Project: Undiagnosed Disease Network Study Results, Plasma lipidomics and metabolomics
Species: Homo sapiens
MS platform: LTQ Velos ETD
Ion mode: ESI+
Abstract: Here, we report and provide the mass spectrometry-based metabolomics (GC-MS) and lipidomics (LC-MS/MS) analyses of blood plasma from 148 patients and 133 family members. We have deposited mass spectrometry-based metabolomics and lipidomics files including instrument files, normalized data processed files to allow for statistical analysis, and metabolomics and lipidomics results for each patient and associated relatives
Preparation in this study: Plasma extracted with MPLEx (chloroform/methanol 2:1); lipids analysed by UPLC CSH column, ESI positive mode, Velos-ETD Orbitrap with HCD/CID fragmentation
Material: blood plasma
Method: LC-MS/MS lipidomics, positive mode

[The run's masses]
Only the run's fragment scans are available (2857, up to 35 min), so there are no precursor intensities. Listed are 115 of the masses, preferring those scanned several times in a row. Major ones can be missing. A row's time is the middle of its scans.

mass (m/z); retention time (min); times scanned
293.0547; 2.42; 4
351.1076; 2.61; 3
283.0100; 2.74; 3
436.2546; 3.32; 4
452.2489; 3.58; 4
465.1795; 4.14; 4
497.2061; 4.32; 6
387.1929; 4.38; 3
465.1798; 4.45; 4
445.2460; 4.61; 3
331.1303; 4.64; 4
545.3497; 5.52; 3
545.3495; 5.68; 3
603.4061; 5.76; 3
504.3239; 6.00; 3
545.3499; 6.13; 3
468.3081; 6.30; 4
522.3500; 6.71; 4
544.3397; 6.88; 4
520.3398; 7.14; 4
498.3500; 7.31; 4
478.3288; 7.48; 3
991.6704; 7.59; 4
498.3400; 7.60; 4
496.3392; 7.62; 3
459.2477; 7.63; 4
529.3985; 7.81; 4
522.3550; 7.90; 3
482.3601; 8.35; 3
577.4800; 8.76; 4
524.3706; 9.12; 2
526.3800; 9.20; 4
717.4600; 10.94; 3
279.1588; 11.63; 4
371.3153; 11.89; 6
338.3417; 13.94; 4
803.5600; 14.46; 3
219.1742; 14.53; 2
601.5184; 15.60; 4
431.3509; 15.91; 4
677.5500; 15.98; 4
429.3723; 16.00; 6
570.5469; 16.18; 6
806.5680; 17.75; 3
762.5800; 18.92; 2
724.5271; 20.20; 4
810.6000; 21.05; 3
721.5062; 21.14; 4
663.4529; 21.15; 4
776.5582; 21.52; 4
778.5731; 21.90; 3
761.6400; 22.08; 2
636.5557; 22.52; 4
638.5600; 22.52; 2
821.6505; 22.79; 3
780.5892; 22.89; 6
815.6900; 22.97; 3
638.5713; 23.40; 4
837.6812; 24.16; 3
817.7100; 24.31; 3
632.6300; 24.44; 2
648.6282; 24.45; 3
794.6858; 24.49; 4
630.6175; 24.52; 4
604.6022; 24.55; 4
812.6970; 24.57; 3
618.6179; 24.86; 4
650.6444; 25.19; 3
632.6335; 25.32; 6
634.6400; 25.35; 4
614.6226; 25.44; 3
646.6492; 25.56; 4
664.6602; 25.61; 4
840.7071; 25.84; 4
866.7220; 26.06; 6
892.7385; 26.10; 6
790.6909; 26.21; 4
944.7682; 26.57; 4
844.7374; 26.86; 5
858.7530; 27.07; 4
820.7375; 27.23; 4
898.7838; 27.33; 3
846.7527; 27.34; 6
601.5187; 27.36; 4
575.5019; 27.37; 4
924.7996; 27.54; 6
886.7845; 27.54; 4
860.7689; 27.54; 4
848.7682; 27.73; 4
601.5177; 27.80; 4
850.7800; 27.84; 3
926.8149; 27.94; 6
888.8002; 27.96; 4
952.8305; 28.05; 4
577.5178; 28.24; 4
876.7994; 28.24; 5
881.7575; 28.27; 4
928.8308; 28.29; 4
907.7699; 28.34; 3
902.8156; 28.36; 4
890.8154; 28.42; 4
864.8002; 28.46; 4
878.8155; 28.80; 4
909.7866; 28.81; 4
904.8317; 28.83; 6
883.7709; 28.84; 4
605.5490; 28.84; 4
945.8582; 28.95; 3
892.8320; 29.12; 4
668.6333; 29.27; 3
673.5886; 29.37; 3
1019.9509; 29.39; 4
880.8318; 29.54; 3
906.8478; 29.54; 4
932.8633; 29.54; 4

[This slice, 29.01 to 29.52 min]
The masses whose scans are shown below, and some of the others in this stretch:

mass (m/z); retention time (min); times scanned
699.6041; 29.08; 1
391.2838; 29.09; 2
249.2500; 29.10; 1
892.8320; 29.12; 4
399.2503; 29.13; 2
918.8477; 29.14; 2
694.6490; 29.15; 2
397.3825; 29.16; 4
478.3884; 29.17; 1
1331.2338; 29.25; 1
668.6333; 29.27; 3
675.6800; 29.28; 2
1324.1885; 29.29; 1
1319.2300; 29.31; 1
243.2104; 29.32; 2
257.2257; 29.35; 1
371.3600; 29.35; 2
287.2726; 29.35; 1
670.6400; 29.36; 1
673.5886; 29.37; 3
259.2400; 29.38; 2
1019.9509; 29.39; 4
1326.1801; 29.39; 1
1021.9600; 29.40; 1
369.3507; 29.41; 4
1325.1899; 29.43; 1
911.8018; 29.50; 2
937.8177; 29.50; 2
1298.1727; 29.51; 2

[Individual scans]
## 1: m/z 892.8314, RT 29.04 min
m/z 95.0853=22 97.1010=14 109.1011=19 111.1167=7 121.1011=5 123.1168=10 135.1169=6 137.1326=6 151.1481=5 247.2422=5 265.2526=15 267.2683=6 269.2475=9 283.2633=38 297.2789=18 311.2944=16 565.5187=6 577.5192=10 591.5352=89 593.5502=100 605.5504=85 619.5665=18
Level 3: TG 53:1 | C56H106O6 | [M+NH4]+.
Peak formulas, by exact mass: 95.0853 C7H11+; 97.1010 C7H13+; 109.1011 C8H13+; 111.1167 C8H15+; 121.1011 C9H13+; 123.1168 C9H15+; 135.1169 C10H15+; 137.1326 C10H17+; 151.1481 C11H19+; 247.2422 C18H31+; 265.2526 C18H33O+; 267.2683 C18H35O+; 269.2475 C17H33O2+; 283.2633 C18H35O2+; 297.2789 C19H37O2+; 311.2944 C20H39O2+; 565.5187 C36H69O4+; 577.5192 C37H69O4+; 591.5352 C38H71O4+; 593.5502 C38H73O4+; 605.5504 C39H73O4+; 619.5665 C40H75O4+

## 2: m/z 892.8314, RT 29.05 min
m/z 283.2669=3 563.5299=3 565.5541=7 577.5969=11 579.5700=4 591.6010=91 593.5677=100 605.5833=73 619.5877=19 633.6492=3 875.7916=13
Tentative composition C56H110NO6+. This scan alone may not settle the call.

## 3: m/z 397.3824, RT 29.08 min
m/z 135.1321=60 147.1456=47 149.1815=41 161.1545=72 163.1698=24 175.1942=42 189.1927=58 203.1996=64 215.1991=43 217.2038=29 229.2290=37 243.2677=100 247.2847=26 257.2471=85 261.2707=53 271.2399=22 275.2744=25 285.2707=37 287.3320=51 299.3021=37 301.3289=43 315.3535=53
Tentative composition C29H49+. This scan alone may not settle the call. Some main peaks are unassigned, so the spectrum may be mixed.

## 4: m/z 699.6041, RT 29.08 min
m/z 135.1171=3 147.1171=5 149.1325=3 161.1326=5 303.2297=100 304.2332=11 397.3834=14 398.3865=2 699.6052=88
Likely SE 29:1/18:2, CCCCCC=CCC=CCCCCCCCC(=O)OC1CCC2(C)C(=CCC3C2CCC2(C)C(C(C)CCC(CC)C(C)C)CCC32)C1 or a close isomer (C47H80O2, [M+Na]+). Estimated probability 0.78.
Peak formulas, by exact mass: 147.1171 C11H15+; 161.1326 C12H17+; 303.2297 C18H32NaO2+; 397.3834 C29H49+; 699.6052 precursor

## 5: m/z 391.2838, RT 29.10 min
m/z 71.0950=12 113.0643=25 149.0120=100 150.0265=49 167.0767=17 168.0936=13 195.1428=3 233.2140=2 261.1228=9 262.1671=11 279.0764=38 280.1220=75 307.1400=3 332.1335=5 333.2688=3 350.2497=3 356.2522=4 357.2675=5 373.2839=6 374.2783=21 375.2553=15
Tentative composition C24H39O4+. This scan alone may not settle the call. Some main peaks are unassigned, so the spectrum may be mixed.

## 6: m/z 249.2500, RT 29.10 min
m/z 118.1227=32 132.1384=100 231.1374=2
No confident formula. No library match.

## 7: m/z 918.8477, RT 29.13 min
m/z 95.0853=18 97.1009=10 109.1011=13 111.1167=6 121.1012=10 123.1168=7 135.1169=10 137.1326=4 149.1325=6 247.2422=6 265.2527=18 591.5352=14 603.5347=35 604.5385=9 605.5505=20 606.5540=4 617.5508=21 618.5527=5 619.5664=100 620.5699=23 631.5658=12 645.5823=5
[M+NH4]+ of TG 55:2, C58H108O6 (rule-based lipid annotation). Sum composition; the individual chains are not resolved.
Peak formulas, by exact mass: 95.0853 C7H11+; 97.1009 C7H13+; 109.1011 C8H13+; 111.1167 C8H15+; 121.1012 C9H13+; 123.1168 C9H15+; 135.1169 C10H15+; 137.1326 C10H17+; 149.1325 C11H17+; 247.2422 C18H31+; 265.2527 C18H33O+; 591.5352 C38H71O4+; 603.5347 C39H71O4+; 605.5505 C39H73O4+; 617.5508 C40H73O4+; 619.5664 C40H75O4+; 631.5658 C41H75O4+; 645.5823 C42H77O4+

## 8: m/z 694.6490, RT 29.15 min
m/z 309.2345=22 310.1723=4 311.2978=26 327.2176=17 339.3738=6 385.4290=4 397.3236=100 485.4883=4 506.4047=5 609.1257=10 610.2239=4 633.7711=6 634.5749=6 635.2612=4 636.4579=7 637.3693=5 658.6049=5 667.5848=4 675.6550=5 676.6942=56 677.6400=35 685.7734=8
Comes out with scan 4, and the two masses fit one molecule, C47H80O2, as [M+Na]+ there and [M+NH4]+ here. So this ion is probably C47H84NO2+.

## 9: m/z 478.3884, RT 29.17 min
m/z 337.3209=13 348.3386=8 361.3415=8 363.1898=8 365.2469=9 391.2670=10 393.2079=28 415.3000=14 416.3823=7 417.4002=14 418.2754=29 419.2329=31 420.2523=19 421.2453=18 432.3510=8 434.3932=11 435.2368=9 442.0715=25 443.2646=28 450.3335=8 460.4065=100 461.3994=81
Tentative composition C29H52NO4+. This scan alone may not settle the call. Some main peaks are unassigned, so the spectrum may be mixed.

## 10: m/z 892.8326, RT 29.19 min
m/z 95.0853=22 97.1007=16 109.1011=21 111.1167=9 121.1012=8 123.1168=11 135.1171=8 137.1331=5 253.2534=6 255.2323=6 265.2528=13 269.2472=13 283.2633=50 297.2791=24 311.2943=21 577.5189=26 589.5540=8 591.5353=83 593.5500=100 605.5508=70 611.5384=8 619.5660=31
[M+NH4]+ of TG 53:1, C56H106O6 (rule-based lipid annotation).
Peak formulas, by exact mass: 95.0853 C7H11+; 97.1007 C7H13+; 109.1011 C8H13+; 111.1167 C8H15+; 121.1012 C9H13+; 123.1168 C9H15+; 135.1171 C10H15+; 137.1331 C10H17+; 253.2534 C17H33O+; 255.2323 C16H31O2+; 265.2528 C18H33O+; 269.2472 C17H33O2+; 283.2633 C18H35O2+; 297.2791 C19H37O2+; 311.2943 C20H39O2+; 577.5189 C37H69O4+; 589.5540 C39H73O3+; 591.5353 C38H71O4+; 593.5500 C38H73O4+; 605.5508 C39H73O4+; 619.5660 C40H75O4+

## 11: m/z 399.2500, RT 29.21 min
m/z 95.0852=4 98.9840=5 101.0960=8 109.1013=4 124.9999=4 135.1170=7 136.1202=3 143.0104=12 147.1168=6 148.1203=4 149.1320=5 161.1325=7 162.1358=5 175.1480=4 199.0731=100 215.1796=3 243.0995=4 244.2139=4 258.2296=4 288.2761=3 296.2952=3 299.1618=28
[M+H]+ of C18H39O7P, probably Tri(butoxyethyl)phosphate, CCCCOCCOP(=O)(OCCOCCCC)OCCOCCCC. Estimated probability 0.86.
Possible structures for C18H39O7P [M+H]+ (probability): Tri(butoxyethyl)phosphate, CCCCOCCOP(=O)(OCCOCCCC)OCCOCCCC 0.86; something else 0.14
Peak formulas, by exact mass: 98.9840 H4O4P+; 101.0960 C6H13O+ (*CCOCCCC); 124.9999 C2H6O4P+; 135.1170 C10H15+; 143.0104 C2H8O5P+; 147.1168 C11H15+; 149.1320 C11H17+; 161.1325 C12H17+; 199.0731 C6H16O5P+; 243.0995 C8H20O6P+; 299.1618 C12H28O6P+ (*OP(=O)(OCCOCCCC)OCCOCCCC)

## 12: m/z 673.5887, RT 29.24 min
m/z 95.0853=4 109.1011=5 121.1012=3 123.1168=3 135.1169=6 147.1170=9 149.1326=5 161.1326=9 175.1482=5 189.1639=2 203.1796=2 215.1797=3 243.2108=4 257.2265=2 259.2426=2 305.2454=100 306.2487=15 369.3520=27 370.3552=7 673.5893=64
C45H78NaO2+; most likely C45H78O2 as [M+Na]+. No structure assigned. Estimated probability 0.97.
Peak formulas, by exact mass: 109.1011 C8H13+; 135.1169 C10H15+; 147.1170 C11H15+; 149.1326 C11H17+; 161.1326 C12H17+; 175.1482 C13H19+; 305.2454 C18H34NaO2+; 369.3520 C27H45+; 673.5893 precursor

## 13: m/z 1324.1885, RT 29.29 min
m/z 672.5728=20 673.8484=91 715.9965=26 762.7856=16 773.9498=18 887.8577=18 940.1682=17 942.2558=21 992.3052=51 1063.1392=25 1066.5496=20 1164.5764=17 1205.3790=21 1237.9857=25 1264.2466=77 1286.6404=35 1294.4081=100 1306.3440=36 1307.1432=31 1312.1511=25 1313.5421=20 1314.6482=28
The ion is C90H156NaO4+. Another ion of the same compound would help confirm this.

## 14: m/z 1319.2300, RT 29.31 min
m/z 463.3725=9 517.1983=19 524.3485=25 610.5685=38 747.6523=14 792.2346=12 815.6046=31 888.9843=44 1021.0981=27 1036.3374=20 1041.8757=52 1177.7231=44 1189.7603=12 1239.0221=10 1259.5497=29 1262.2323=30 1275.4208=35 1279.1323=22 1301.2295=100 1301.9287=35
The ion is C90H160NO4+. Another ion of the same compound would help confirm this.

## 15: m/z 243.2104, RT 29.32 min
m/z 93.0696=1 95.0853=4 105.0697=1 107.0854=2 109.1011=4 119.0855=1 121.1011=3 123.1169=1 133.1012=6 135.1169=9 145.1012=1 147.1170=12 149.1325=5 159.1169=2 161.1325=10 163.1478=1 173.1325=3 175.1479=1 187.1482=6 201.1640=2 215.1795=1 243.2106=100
The ion is C18H27+. Estimated probability 1.00.
Peak formulas, by exact mass: 93.0696 C7H9+; 95.0853 C7H11+; 105.0697 C8H9+; 107.0854 C8H11+; 109.1011 C8H13+; 119.0855 C9H11+; 121.1011 C9H13+; 123.1169 C9H15+; 133.1012 C10H13+; 135.1169 C10H15+; 145.1012 C11H13+; 147.1170 C11H15+; 149.1325 C11H17+; 159.1169 C12H15+; 161.1325 C12H17+; 163.1478 C12H19+; 173.1325 C13H17+; 175.1479 C13H19+; 187.1482 C14H19+; 201.1640 C15H21+; 215.1795 C16H23+; 243.2106 precursor

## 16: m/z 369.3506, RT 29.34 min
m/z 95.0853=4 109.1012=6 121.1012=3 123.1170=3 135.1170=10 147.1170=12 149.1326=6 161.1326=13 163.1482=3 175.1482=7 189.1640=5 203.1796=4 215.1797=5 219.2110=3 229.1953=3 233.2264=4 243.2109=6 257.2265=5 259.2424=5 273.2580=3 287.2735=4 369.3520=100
The ion is C27H45+. Estimated probability 1.00. Likely class: Steroids and steroid derivatives. May be an in-source fragment.
Peak formulas, by exact mass: 95.0853 C7H11+; 109.1012 C8H13+; 121.1012 C9H13+; 123.1170 C9H15+; 135.1170 C10H15+; 147.1170 C11H15+; 149.1326 C11H17+; 161.1326 C12H17+; 163.1482 C12H19+; 175.1482 C13H19+; 189.1640 C14H21+; 203.1796 C15H23+; 215.1797 C16H23+; 219.2110 C16H27+; 229.1953 C17H25+; 233.2264 C17H29+; 243.2109 C18H27+; 257.2265 C19H29+; 259.2424 C19H31+; 273.2580 C20H33+; 287.2735 C21H35+; 369.3520 precursor

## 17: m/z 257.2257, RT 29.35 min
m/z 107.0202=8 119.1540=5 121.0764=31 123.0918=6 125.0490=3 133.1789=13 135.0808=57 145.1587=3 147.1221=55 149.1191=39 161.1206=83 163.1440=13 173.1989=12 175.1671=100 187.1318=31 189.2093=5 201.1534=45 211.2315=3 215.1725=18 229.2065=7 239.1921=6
The ion is C19H29+. This scan alone may not settle the call. Some main peaks are unassigned, so the spectrum may be mixed.

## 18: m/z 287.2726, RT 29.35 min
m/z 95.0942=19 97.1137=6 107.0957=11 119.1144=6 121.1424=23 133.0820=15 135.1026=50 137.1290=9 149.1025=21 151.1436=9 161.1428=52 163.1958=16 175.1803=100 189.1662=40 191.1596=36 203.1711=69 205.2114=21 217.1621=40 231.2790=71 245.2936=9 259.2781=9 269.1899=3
The ion is C21H35+. This scan alone may not settle the call. Some main peaks are unassigned, so the spectrum may be mixed.

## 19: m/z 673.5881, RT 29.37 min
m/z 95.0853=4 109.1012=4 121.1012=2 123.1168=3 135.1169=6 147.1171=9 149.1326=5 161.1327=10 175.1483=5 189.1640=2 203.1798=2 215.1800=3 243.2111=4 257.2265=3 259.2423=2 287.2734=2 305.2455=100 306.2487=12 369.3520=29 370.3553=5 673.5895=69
C45H78NaO2+; most likely C45H78O2 as [M+Na]+. No structure assigned. Estimated probability 0.97. Likely class: Steroids and steroid derivatives.
Peak formulas, by exact mass: 109.1012 C8H13+; 135.1169 C10H15+; 147.1171 C11H15+; 149.1326 C11H17+; 161.1327 C12H17+; 175.1483 C13H19+; 305.2455 C18H34NaO2+; 369.3520 C27H45+; 673.5895 precursor

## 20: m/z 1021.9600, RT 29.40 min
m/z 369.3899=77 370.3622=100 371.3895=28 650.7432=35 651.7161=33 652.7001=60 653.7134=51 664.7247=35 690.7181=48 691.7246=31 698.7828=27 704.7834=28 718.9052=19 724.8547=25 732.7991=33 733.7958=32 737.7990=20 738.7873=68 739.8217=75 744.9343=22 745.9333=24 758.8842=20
Tentative composition C72H123O2+. The selected precursor is its M+2 isotope peak.

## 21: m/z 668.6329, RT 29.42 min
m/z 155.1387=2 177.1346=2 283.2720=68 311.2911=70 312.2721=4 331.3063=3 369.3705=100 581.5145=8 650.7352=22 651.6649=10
The ion is C45H82NO2+. This scan alone may not settle the call. Some main peaks are unassigned, so the spectrum may be mixed.

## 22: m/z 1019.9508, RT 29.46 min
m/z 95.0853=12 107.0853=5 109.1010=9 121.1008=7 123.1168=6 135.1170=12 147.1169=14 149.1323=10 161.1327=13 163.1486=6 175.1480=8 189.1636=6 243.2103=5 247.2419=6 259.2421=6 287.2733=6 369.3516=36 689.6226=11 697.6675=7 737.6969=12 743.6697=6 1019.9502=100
C72H123O2+; most likely C72H122O2 as [M+H]+. No structure assigned. This scan alone may not settle the call. Estimated probability 0.71.
Possible structures for C72H122O2 [M+H]+ (probability): CC(C)CCCC(C)C1CCC2C3CC=C4CC(CCCCCCCCC=CCCCCCCCC(=O)OC5CCC6(C)C(=CCC7C6CCC6(C)C(C(C)CCCC(C)C)CCC76)C5)CCC4(C)C3CCC12C 0.25; something else 0.75
Peak formulas, by exact mass: 95.0853 C7H11+; 107.0853 C8H11+; 109.1010 C8H13+; 121.1008 C9H13+; 123.1168 C9H15+; 135.1170 C10H15+; 147.1169 C11H15+; 149.1323 C11H17+; 161.1327 C12H17+; 163.1486 C12H19+; 175.1480 C13H19+; 189.1636 C14H21+; 243.2103 C18H27+; 247.2419 C18H31+; 259.2421 C19H31+; 287.2733 C21H35+; 369.3516 C27H45+; 689.6226 C48H81O2+; 697.6675 C51H85+; 737.6969 C54H89+; 743.6697 C52H87O2+; 1019.9502 precursor

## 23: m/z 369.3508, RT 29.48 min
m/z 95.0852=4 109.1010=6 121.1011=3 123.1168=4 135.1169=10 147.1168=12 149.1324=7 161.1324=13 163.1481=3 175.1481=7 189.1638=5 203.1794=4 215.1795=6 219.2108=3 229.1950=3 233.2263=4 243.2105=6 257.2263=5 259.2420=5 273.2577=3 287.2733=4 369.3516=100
The ion is C27H45+. Estimated probability 1.00.
Peak formulas, by exact mass: 95.0852 C7H11+; 109.1010 C8H13+; 121.1011 C9H13+; 123.1168 C9H15+; 135.1169 C10H15+; 147.1168 C11H15+; 149.1324 C11H17+; 161.1324 C12H17+; 163.1481 C12H19+; 175.1481 C13H19+; 189.1638 C14H21+; 203.1794 C15H23+; 215.1795 C16H23+; 219.2108 C16H27+; 229.1950 C17H25+; 233.2263 C17H29+; 243.2105 C18H27+; 257.2263 C19H29+; 259.2420 C19H31+; 273.2577 C20H33+; 287.2733 C21H35+; 369.3516 precursor

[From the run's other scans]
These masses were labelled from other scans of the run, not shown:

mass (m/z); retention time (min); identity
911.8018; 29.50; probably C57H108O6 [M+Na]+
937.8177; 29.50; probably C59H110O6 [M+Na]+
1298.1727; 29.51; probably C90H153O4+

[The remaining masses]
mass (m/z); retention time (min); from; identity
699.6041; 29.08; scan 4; likely SE 29:1/18:2 or an isomer, C47H80O2 [M+Na]+
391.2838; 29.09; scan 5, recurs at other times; tentatively C24H39O4+ (the spectrum may be mixed) (perhaps background, or a peak's tail)
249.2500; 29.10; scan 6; no label
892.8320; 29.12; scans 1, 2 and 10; TG 53:1, C56H106O6 [M+NH4]+
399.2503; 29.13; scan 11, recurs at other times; likely Tri(butoxyethyl)phosphate, C18H39O7P [M+H]+, usually a lab contaminant (perhaps background, or a peak's tail)
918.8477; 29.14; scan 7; TG 55:2, C58H108O6 [M+NH4]+
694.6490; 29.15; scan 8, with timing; probably [M+NH4]+ of the molecule that gives 699.6041 (likely SE 29:1/18:2 or an isomer)
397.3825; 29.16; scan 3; tentatively C29H49+ (the spectrum may be mixed)
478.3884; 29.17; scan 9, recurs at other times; tentatively C29H52NO4+ (the spectrum may be mixed) (perhaps background, or a peak's tail)
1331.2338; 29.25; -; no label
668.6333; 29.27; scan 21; probably C45H82NO2+ (the spectrum may be mixed)
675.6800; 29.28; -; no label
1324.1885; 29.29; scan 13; probably C90H156NaO4+
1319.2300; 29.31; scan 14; probably C90H160NO4+
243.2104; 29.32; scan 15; C18H27+
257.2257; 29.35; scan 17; probably C19H29+ (the spectrum may be mixed)
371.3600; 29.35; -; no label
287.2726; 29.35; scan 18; probably C21H35+ (the spectrum may be mixed)
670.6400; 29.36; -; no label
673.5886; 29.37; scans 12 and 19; probably C45H78O2 [M+Na]+
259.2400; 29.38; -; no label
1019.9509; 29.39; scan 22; probably C72H122O2 [M+H]+
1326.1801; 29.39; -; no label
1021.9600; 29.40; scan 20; perhaps an isotope peak of C72H123O2+
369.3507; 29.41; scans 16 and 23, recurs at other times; C27H45+ (perhaps background, or a peak's tail)
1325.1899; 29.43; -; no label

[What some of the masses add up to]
- At 29.08 min, 2 masses probably come from one molecule, likely SE 29:1/18:2 or an isomer (C47H80O2): 699.6041 [M+Na]+ and 694.6490 [M+NH4]+.